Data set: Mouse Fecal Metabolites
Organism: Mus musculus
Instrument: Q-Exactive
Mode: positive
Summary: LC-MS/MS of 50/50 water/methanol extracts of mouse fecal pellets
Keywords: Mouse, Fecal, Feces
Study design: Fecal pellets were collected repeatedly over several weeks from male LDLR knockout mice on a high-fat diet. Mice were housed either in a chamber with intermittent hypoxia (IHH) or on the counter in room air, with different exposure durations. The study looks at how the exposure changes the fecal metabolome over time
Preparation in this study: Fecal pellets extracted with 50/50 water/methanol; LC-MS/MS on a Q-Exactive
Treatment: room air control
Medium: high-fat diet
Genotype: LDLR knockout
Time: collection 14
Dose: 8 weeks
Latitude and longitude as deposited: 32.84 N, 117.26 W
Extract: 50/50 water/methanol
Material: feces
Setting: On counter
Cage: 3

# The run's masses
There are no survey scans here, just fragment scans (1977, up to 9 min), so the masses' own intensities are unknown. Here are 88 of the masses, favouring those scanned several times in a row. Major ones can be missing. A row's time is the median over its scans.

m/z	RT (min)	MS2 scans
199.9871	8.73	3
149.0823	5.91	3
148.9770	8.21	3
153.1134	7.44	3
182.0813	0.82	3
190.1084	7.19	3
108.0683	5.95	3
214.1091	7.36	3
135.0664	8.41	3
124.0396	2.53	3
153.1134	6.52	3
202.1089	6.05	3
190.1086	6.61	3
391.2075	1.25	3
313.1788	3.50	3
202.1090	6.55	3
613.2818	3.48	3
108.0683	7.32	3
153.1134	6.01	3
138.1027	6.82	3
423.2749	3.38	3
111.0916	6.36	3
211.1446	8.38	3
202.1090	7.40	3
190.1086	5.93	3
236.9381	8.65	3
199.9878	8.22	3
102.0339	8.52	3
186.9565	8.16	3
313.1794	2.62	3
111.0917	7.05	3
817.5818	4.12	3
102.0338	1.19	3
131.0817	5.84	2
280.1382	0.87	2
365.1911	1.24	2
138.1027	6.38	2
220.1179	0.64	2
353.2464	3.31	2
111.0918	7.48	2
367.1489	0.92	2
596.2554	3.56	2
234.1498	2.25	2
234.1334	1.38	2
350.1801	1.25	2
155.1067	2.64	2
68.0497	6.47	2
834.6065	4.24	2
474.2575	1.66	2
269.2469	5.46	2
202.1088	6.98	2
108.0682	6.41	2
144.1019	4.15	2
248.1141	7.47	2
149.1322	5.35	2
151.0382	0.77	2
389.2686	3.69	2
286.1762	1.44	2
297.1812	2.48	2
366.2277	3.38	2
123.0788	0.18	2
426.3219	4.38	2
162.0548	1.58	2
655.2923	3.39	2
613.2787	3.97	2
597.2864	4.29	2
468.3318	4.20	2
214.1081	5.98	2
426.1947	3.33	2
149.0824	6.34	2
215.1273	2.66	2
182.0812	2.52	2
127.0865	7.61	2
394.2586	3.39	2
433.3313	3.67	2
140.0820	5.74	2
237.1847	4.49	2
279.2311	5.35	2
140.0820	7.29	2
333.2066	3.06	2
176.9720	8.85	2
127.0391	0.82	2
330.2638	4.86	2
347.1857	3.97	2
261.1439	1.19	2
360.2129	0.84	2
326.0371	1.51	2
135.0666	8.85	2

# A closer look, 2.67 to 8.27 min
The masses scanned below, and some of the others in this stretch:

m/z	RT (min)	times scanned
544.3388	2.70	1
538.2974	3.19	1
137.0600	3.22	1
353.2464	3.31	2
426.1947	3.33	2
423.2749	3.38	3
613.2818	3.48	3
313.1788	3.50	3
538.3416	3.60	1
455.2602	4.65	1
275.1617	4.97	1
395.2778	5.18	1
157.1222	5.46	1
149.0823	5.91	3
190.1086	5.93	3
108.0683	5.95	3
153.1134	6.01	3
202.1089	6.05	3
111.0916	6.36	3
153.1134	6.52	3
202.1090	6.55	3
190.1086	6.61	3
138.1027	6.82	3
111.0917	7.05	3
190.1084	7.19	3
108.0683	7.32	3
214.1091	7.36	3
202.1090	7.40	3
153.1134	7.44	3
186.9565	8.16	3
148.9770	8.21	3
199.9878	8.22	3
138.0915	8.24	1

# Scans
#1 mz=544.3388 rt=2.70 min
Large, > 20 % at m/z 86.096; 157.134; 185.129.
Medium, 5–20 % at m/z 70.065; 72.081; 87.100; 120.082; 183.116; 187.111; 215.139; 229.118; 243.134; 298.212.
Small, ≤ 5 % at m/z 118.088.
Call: Fragments with one fitting formula: 86.096 C5H12N+, 72.081 C4H10N+, 70.065 C4H8N+. Candidate ion formulas, none certain: C30H46N3O6+, score 0.14.

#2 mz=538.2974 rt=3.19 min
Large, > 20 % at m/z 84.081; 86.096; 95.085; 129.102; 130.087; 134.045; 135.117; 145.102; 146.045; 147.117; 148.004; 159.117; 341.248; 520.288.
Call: Mass differences fit H2O to 520.288. Fragments with one fitting formula: 159.117 C12H15+, 147.117 C11H15+, 145.102 C11H13+, 135.117 C10H15+, 130.087 C6H12NO2+, 95.085 C7H11+, 86.096 C5H12N+, 84.081 C5H10N+.

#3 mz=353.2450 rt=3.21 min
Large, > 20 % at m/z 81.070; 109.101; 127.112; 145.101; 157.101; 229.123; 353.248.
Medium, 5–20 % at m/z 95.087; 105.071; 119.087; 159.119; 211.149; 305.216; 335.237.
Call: The ion is C24H33O2+.

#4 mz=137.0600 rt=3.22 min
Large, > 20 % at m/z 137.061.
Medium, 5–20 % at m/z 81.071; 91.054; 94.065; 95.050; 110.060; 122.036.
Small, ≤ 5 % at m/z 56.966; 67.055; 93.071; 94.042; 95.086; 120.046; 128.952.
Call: Mass differences fit C2H2O to 95.050, CO2 to 93.071, CH2O2 to 91.054. Fragments with one fitting formula: 95.050 C6H7O+, 93.071 C7H9+, 91.054 C7H7+, 81.071 C6H9+, 67.055 C5H7+.

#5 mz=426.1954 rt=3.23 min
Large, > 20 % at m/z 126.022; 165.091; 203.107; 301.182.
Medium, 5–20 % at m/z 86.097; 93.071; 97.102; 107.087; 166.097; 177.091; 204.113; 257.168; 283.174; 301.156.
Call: Likely formula C21H31NO6S ([M+H]+, ion C21H32NO6S+). (p = 0.79).
Peak assignments: m/z 301.182 C16H29O3S+ loss of C5H3NO3; m/z 283.174 C16H27O2S+ loss of C5H5NO4; m/z 203.107 C13H15O2+; m/z 177.091 C11H13O2+; m/z 165.091 C10H13O2+; m/z 126.022 C2H8NO3S+; m/z 97.102 C7H13+; m/z 93.071 C7H9+; m/z 86.097 C5H12N+

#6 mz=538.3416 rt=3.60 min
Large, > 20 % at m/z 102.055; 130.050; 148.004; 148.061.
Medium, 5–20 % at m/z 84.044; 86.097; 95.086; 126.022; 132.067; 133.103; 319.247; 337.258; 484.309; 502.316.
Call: Fragments with one fitting formula: 130.050 C5H8NO3+, 102.055 C4H8NO2+, 95.086 C7H11+, 86.097 C5H12N+, 84.044 C4H6NO+.

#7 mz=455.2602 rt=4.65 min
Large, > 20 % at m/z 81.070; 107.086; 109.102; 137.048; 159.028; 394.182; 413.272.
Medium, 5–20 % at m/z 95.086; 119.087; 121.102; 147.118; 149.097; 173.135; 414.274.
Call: Fragments with one fitting formula: 121.102 C9H13+, 107.086 C8H11+, 95.086 C7H11+, 81.070 C6H9+.

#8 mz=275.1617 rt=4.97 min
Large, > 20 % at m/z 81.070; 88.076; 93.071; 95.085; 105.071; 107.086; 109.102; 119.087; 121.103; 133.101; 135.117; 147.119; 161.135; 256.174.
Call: Fragments with one fitting formula: 135.117 C10H15+, 133.101 C10H13+, 107.086 C8H11+, 95.085 C7H11+, 88.076 C4H10NO+, 81.070 C6H9+.

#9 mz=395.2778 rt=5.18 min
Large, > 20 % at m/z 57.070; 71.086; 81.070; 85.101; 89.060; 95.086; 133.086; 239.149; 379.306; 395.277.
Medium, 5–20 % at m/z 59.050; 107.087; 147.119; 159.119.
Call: Fragments with one fitting formula: 133.086 C6H13O3+, 95.086 C7H11+, 89.060 C4H9O2+, 85.101 C6H13+, 81.070 C6H9+, 71.086 C5H11+, 59.050 C3H7O+, 57.070 C4H9+.

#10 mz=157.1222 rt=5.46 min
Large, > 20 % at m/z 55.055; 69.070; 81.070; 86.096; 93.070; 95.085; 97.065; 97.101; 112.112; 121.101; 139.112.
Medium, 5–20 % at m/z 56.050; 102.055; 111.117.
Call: C9H16O2, seen as [M+H]+. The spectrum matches 4S-Hydroxy-2E-nonenal, CCCCCC(O)C=CC=O (MSI level 2). Stereochemistry is not determined. (Lipids and lipid-like molecules > Fatty Acyls).
Peak assignments: m/z 139.112 C9H15O+ loss of H2O; m/z 121.101 C9H13+ loss of 2 H2O; m/z 111.117 C8H15+ loss of CH2O2; m/z 97.101 C7H13+ loss of C2H4O2; m/z 97.065 C6H9O+ loss of C3H8O; m/z 95.085 C7H11+ loss of C2H6O2; m/z 93.070 C7H9+; m/z 81.070 C6H9+ loss of C3H8O2; m/z 69.070 C5H9+ loss of C4H8O2; m/z 55.055 C4H7+ loss of C5H10O2

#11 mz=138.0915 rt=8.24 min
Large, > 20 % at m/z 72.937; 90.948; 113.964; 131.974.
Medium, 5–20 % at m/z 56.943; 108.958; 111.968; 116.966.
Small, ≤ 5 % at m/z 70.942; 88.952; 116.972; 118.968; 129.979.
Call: Likely inorganic or metal-containing ion. (p = 0.80)

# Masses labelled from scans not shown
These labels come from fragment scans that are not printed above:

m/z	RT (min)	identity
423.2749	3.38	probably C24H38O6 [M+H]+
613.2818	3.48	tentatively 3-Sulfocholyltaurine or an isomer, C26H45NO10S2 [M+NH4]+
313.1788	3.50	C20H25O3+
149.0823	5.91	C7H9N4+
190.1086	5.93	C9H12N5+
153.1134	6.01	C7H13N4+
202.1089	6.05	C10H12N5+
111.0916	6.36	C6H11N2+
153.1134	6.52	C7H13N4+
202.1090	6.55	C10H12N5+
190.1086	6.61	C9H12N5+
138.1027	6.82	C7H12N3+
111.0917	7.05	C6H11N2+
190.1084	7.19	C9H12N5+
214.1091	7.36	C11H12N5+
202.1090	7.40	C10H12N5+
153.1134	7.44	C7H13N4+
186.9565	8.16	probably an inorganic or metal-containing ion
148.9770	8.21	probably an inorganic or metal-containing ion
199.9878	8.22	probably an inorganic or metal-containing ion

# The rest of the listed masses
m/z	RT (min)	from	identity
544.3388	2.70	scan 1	not assigned
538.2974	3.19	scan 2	not assigned
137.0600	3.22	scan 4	not assigned
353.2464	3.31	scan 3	probably C24H33O2+
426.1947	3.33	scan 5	probably C21H31NO6S [M+H]+
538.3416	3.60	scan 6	not assigned
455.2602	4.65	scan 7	not assigned
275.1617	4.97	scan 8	not assigned
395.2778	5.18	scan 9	not assigned
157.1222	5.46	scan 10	putatively 4S-Hydroxy-2E-nonenal, C9H16O2 [M+H]+
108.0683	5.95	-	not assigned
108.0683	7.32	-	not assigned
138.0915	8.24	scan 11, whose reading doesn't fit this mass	not assigned